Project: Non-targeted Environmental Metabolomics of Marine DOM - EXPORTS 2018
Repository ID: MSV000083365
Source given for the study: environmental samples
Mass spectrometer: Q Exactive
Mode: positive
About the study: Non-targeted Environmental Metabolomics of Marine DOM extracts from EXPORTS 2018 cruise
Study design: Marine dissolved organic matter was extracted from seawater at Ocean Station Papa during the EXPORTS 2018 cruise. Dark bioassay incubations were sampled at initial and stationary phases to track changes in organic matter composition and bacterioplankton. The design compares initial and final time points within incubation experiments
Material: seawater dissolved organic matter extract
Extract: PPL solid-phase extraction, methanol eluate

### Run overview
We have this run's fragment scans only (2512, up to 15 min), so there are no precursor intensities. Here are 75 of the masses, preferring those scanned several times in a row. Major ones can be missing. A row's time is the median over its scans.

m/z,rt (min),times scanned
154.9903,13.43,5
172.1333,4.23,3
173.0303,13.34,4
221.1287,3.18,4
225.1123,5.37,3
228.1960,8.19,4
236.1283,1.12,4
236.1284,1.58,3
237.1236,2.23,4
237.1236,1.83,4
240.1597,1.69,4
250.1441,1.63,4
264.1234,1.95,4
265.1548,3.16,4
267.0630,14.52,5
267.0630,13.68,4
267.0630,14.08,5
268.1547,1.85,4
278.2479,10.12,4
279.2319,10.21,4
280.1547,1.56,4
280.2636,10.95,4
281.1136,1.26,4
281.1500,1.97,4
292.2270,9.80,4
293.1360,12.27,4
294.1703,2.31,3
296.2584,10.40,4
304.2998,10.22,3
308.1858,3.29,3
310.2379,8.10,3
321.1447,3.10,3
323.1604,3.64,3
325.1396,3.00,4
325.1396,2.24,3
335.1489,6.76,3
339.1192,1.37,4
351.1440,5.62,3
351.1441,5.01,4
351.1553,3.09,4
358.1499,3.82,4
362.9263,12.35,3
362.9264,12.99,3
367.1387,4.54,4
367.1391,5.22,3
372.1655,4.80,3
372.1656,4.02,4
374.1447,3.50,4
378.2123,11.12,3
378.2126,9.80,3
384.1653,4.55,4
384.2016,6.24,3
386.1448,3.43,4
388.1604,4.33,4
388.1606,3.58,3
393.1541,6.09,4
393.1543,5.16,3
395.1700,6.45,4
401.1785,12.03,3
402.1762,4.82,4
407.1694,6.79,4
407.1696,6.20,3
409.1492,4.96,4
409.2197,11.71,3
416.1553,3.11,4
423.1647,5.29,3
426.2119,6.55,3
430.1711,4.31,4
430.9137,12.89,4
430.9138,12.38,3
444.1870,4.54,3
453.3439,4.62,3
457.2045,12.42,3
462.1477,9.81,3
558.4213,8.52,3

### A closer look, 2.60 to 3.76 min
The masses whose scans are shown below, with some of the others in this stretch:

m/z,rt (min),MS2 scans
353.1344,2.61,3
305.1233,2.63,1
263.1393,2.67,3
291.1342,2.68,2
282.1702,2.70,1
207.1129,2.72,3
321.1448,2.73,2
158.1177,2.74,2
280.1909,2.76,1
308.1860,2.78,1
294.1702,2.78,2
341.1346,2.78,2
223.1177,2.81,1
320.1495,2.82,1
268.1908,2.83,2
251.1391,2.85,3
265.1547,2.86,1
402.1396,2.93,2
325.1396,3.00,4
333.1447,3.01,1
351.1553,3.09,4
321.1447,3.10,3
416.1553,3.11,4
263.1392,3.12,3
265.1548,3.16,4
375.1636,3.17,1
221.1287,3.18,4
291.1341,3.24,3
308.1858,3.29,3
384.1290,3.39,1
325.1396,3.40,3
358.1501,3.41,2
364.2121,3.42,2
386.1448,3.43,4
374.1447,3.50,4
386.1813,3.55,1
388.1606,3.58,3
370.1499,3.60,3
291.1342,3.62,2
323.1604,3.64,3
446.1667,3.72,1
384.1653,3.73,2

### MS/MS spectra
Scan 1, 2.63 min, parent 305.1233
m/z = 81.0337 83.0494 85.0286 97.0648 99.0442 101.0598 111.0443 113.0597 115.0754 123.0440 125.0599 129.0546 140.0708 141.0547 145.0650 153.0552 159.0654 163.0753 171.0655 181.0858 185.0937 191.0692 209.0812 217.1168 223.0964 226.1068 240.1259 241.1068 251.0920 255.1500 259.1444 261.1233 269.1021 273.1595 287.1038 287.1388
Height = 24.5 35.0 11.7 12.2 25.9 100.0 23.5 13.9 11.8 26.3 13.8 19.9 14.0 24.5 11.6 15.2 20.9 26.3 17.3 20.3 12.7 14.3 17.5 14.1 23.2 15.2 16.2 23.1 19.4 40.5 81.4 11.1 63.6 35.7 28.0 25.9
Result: Best ion formula, uncertain: C13H21O8+.
Possible structures for C13H20O8 [M+H]+ (probability):
- 20% O=C(O)CCC1OCC2(CO1)COC(CCC(=O)O)OC2
- 80% not listed
Peak assignments:
- 269.1021 = C13H17O6+ loss of 2 H2O
- 251.0920 = C13H15O5+ loss of 3 H2O
- 241.1068 = C12H17O5+ loss of CH2O2 + H2O
- 223.0964 = C12H15O4+
- 209.0812 = C11H13O4+
- 181.0858 = C10H13O3+
- 171.0655 = C8H11O4+
- 163.0753 = C10H11O2+
- 159.0654 = C7H11O4+
- 153.0552 = C8H9O3+
- 145.0650 = C10H9O+
- 141.0547 = C7H9O3+
- 129.0546 = C6H9O3+
- 125.0599 = C7H9O2+
- 123.0440 = C7H7O2+
- 115.0754 = C6H11O2+
- 113.0597 = C6H9O2+
- 111.0443 = C6H7O2+
- 101.0598 = C5H9O2+
- 99.0442 = C5H7O2+
- 97.0648 = C6H9O+
- 85.0286 = C4H5O2+
- 83.0494 = C5H7O+
- 81.0337 = C5H5O+

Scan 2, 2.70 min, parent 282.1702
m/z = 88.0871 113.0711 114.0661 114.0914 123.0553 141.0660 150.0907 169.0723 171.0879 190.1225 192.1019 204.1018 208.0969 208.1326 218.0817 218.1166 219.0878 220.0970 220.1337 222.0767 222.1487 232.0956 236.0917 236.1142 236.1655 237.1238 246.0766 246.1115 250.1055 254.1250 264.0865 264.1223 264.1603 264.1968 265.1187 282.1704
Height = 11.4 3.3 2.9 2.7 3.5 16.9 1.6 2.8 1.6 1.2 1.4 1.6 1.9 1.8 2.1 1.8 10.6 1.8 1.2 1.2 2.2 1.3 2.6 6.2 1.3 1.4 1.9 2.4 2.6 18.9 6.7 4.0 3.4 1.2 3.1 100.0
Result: Best ion formula, uncertain: C15H24NO4+. This scan alone may not settle the call.

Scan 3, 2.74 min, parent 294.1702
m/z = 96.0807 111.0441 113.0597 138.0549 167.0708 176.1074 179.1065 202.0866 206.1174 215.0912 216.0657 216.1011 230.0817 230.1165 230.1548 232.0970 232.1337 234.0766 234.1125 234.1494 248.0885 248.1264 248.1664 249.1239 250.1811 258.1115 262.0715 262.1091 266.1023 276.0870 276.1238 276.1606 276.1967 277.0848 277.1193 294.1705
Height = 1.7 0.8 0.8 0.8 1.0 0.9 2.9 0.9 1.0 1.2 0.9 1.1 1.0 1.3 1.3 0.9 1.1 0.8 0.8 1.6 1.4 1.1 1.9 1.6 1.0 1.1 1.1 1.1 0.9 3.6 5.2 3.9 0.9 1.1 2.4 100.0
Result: Ion formula C16H24NO4+; adduct and structure open. This scan alone may not settle the call.

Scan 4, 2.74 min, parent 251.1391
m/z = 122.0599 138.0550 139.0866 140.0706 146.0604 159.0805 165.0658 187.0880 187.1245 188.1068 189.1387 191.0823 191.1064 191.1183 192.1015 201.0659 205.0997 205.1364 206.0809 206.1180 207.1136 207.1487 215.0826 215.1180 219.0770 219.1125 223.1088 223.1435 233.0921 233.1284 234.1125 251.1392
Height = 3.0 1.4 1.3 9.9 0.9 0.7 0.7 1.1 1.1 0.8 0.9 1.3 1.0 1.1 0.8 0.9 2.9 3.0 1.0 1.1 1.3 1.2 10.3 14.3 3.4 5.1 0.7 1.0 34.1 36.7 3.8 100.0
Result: C13H19N2O3+; most likely C13H18N2O3 as [M+H]+. No structure assigned.
Peak assignments:
- 251.1392 = precursor
- 234.1125 = C13H16NO3+ loss of NH3
- 233.1284 = C13H17N2O2+ loss of H2O
- 219.1125 = C12H15N2O2+ loss of CH4O
- 215.1180 = C13H15N2O+ loss of 2 H2O
- 140.0706 = C7H10NO2+
- 122.0599 = C7H8NO+

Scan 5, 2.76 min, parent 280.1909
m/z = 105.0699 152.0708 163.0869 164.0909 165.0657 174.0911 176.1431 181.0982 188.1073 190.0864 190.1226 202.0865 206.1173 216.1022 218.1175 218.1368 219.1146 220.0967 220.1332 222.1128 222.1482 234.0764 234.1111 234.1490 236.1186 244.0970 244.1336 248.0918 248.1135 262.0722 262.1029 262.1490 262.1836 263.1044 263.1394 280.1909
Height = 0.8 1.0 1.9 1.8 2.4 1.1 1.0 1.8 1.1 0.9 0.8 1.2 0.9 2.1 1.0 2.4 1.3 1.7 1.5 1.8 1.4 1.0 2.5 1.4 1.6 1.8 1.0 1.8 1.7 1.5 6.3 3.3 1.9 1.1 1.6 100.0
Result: Best ion formula, uncertain: C16H26NO3+. This scan alone may not settle the call.

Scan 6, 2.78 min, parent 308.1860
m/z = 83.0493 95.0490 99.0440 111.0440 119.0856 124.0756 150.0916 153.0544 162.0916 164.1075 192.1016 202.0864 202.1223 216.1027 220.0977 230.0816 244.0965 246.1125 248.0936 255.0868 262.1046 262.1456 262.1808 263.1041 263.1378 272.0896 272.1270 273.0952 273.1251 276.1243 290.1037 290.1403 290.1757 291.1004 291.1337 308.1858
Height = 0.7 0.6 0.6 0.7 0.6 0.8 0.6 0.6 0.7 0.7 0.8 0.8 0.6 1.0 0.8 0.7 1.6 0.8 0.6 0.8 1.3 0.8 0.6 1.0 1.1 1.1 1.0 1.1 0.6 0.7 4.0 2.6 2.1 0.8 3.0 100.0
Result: Best ion formula, uncertain: C17H26NO4+. This scan alone may not settle the call.

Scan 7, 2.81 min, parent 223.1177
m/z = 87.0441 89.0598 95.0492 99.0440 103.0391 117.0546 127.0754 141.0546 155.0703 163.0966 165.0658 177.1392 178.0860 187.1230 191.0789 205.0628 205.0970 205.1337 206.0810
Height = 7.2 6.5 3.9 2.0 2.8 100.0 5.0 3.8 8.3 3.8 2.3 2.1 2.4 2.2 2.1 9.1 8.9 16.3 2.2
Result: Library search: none. Candidate ion formulas, none certain: C9H19O6+, score 0.39. By mass alone: 117.0546 C5H9O3+, 89.0598 C4H9O2+, 87.0441 C4H7O2+.

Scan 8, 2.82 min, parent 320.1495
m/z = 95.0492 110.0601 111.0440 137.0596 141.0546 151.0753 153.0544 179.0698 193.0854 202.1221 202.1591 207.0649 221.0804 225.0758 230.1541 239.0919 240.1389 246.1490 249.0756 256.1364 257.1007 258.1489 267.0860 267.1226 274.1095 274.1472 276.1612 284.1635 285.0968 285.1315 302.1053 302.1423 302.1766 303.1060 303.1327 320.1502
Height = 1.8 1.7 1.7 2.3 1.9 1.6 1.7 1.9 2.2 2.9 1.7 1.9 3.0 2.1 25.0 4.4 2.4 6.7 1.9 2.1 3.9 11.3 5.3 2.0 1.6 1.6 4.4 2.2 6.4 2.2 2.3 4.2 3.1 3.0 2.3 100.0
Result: C17H22NO5+; most likely C17H21NO5 as [M+H]+. No structure assigned.
Possible structures for C17H21NO5 [M+H]+ (probability):
- 6% C=C1CC(C2CCC3N2C(=O)CCC32CC(C)C(=O)O2)OC1=O
- 4% CCC1C2C(CCCN3C(=O)C=CC23O)OC12C=C(C)C(=O)O2
- 90% not listed
Peak assignments:
- 320.1502 = precursor
- 267.1226 = C14H19O5+ loss of C3H3N
- 258.1489 = C16H20NO2+ loss of CH2O3
- 249.0756 = C13H13O5+ loss of C4H9N
- 246.1490 = C15H20NO2+ loss of C2H2O3
- 240.1389 = C16H18NO+ loss of CH4O4
- 239.0919 = C12H15O5+ loss of C5H7N
- 230.1541 = C15H20NO+ loss of C2H2O4
- 225.0758 = C11H13O5+ loss of C6H9N
- 221.0804 = C12H13O4+ loss of C5H9NO
- 207.0649 = C11H11O4+
- 202.1591 = C14H20N+
- 202.1221 = C13H16NO+
- 193.0854 = C11H13O3+
- 179.0698 = C10H11O3+
- 153.0544 = C8H9O3+
- 151.0753 = C9H11O2+
- 141.0546 = C7H9O3+
- 137.0596 = C8H9O2+
- 111.0440 = C6H7O2+
- 110.0601 = C6H8NO+
- 95.0492 = C6H7O+

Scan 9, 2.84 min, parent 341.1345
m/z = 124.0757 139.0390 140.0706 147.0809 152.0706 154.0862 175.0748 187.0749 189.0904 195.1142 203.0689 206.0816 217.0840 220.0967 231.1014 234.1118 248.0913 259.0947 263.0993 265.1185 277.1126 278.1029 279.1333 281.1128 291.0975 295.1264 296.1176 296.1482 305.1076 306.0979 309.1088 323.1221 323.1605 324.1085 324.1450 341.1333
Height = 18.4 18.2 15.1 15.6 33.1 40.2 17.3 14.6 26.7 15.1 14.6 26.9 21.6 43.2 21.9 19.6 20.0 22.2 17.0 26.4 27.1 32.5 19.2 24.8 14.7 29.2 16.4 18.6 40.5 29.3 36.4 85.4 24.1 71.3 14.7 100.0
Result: Best ion formula, uncertain: C15H21N2O7+.
Peak assignments:
- 341.1333 = precursor
- 324.1085 = C15H18NO7+ loss of NH3
- 309.1088 = C14H17N2O6+ loss of CH4O
- 306.0979 = C15H16NO6+ loss of H2O + NH3
- 291.0975 = C14H15N2O5+
- 281.1128 = C13H17N2O5+ loss of C2H4O2
- 279.1333 = C14H19N2O4+ loss of CH2O3
- 278.1029 = C14H16NO5+ loss of CH5NO2
- 265.1185 = C13H17N2O4+ loss of C2H4O3
- 248.0913 = C13H14NO4+ loss of C2H7NO3
- 234.1118 = C13H16NO3+
- 231.1014 = C14H15O3+
- 220.0967 = C12H14NO3+
- 206.0816 = C11H12NO3+
- 189.0904 = C12H13O2+
- 187.0749 = C12H11O2+
- 175.0748 = C11H11O2+
- 154.0862 = C8H12NO2+
- 152.0706 = C8H10NO2+
- 147.0809 = C10H11O+
- 140.0706 = C7H10NO2+
- 139.0390 = C7H7O3+
- 124.0757 = C7H10NO+

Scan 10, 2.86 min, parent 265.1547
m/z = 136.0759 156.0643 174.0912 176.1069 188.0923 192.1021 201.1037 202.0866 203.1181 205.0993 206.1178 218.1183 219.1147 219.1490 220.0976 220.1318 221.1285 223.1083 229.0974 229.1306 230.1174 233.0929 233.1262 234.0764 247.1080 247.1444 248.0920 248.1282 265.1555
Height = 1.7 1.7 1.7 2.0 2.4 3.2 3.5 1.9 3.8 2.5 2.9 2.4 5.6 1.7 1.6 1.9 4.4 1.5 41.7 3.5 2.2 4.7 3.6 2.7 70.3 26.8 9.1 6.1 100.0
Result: Ion formula C14H21N2O3+; adduct and structure open. This scan alone may not settle the call.

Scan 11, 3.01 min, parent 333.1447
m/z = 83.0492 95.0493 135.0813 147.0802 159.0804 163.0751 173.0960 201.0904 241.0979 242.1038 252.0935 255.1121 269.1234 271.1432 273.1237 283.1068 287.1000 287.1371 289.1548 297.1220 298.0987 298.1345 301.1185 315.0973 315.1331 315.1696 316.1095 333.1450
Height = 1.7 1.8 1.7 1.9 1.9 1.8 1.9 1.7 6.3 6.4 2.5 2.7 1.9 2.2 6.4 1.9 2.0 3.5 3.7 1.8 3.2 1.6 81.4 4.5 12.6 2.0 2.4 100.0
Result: C17H21N2O5+; most likely C17H20N2O5 as [M+H]+. No structure assigned.
Peak assignments:
- 333.1450 = precursor
- 315.1331 = C17H19N2O4+ loss of H2O
- 301.1185 = C16H17N2O4+ loss of CH4O
- 289.1548 = C16H21N2O3+ loss of CO2
- 273.1237 = C15H17N2O3+ loss of C2H4O2
- 241.0979 = C14H13N2O2+ loss of C3H8O3

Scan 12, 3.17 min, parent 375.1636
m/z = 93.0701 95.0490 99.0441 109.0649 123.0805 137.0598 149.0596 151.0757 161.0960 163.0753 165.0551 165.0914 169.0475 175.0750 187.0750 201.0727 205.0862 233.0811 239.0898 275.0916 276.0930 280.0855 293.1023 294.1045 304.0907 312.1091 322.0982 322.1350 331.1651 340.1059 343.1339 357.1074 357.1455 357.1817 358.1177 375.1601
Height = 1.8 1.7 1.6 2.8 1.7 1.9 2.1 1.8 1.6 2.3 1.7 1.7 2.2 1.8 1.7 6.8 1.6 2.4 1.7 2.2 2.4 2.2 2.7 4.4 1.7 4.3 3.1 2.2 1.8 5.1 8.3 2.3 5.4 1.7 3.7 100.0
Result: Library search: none. No confident formula. By mass alone: 165.0914 C10H13O2+, 151.0757 C9H11O2+, 137.0598 C8H9O2+, 109.0649 C7H9O+, 99.0441 C5H7O2+, 95.0490 C6H7O+, 93.0701 C7H9+.

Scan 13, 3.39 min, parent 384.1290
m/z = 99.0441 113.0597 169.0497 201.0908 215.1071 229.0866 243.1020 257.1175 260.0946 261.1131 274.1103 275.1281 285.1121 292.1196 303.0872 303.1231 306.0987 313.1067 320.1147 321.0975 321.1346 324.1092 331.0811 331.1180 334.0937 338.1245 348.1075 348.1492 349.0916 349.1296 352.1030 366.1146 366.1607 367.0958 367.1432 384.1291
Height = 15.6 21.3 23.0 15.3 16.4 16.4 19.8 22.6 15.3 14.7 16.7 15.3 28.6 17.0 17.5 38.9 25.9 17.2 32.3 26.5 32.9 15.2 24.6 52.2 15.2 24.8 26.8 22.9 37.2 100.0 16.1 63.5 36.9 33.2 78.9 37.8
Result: Best ion formula, uncertain: C17H22NO9+.

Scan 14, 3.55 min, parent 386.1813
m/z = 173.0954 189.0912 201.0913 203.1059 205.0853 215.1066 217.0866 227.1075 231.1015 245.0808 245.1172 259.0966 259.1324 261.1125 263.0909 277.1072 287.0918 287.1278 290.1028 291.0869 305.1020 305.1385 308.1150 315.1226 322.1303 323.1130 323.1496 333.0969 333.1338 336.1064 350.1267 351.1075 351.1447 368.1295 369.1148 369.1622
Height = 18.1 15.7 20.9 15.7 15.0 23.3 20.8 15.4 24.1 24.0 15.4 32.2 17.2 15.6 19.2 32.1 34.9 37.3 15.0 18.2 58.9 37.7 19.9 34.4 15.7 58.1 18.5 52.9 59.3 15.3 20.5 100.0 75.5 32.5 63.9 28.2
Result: C18H28NO8+; most likely C18H24O8 as [M+NH4]+. No structure assigned.
Peak assignments:
- 351.1447 = C18H23O7+ loss of H2O + NH3
- 333.1338 = C18H21O6+ loss of 2 H2O + NH3
- 323.1496 = C17H23O6+ loss of CH5NO2
- 323.1130 = C16H19O7+
- 315.1226 = C18H19O5+
- 305.1385 = C17H21O5+
- 305.1020 = C16H17O6+
- 291.0869 = C15H15O6+
- 290.1028 = C15H16NO5+
- 287.1278 = C17H19O4+
- 287.0918 = C16H15O5+
- 277.1072 = C15H17O5+
- 261.1125 = C15H17O4+
- 259.1324 = C16H19O3+
- 259.0966 = C15H15O4+
- 245.1172 = C15H17O3+
- 227.1075 = C15H15O2+
- 205.0853 = C12H13O3+
- 203.1059 = C13H15O2+
- 201.0913 = C13H13O2+
- 189.0912 = C12H13O2+
- 173.0954 = C12H13O+

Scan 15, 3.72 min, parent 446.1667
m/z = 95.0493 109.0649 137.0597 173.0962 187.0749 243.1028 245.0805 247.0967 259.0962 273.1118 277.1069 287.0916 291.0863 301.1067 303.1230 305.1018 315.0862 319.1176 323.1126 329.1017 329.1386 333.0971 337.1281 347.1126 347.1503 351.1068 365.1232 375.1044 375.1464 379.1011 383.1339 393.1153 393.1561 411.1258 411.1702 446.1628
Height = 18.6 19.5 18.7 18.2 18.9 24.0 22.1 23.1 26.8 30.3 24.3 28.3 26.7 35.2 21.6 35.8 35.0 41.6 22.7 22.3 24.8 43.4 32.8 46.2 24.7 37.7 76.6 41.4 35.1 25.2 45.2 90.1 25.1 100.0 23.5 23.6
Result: Best ion formula, uncertain: C19H28NO11+.
Peak assignments:
- 446.1628 = precursor
- 383.1339 = C18H23O9+ loss of CH5NO2
- 365.1232 = C18H21O8+
- 351.1068 = C17H19O8+
- 347.1126 = C18H19O7+
- 337.1281 = C17H21O7+
- 333.0971 = C17H17O7+
- 329.1017 = C18H17O6+
- 323.1126 = C16H19O7+
- 319.1176 = C17H19O6+
- 315.0862 = C17H15O6+
- 305.1018 = C16H17O6+
- 303.1230 = C17H19O5+
- 301.1067 = C17H17O5+
- 287.0916 = C16H15O5+
- 277.1069 = C15H17O5+
- 273.1118 = C16H17O4+
- 247.0967 = C14H15O4+
- 245.0805 = C14H13O4+
- 187.0749 = C12H11O2+
- 173.0962 = C12H13O+
- 137.0597 = C8H9O2+
- 109.0649 = C7H9O+
- 95.0493 = C6H7O+

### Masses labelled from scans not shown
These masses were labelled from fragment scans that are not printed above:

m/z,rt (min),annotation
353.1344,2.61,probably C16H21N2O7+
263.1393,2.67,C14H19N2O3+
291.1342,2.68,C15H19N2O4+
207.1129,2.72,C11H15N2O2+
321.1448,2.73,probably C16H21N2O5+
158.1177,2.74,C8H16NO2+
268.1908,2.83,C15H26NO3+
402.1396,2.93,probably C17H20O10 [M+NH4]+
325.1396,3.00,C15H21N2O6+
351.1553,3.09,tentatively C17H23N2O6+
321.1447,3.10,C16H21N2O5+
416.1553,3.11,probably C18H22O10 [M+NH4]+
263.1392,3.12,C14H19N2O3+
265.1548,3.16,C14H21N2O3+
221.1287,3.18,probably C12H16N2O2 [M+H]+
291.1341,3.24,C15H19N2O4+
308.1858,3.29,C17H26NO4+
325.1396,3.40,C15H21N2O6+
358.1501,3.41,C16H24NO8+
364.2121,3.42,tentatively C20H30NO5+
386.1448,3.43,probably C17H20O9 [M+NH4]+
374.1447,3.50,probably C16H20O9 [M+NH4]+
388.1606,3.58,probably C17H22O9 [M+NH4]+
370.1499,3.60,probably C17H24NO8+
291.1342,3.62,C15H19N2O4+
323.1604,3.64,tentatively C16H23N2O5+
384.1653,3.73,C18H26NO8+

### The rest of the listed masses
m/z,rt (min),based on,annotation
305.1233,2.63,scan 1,tentatively C13H21O8+
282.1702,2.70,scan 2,tentatively C15H24NO4+
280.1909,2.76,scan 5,tentatively C16H26NO3+
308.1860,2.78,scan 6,tentatively C17H26NO4+
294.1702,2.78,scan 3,probably C16H24NO4+
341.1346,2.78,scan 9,tentatively C15H21N2O7+
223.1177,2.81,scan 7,no label
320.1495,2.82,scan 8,probably C17H21NO5 [M+H]+
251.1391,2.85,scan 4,probably C13H18N2O3 [M+H]+
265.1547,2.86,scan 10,probably C14H21N2O3+
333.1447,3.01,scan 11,probably C17H20N2O5 [M+H]+
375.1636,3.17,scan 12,no label
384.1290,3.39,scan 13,tentatively C17H22NO9+
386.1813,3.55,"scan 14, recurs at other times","probably C18H24O8 [M+NH4]+ (perhaps background, or a peak's tail)"
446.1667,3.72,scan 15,tentatively C19H28NO11+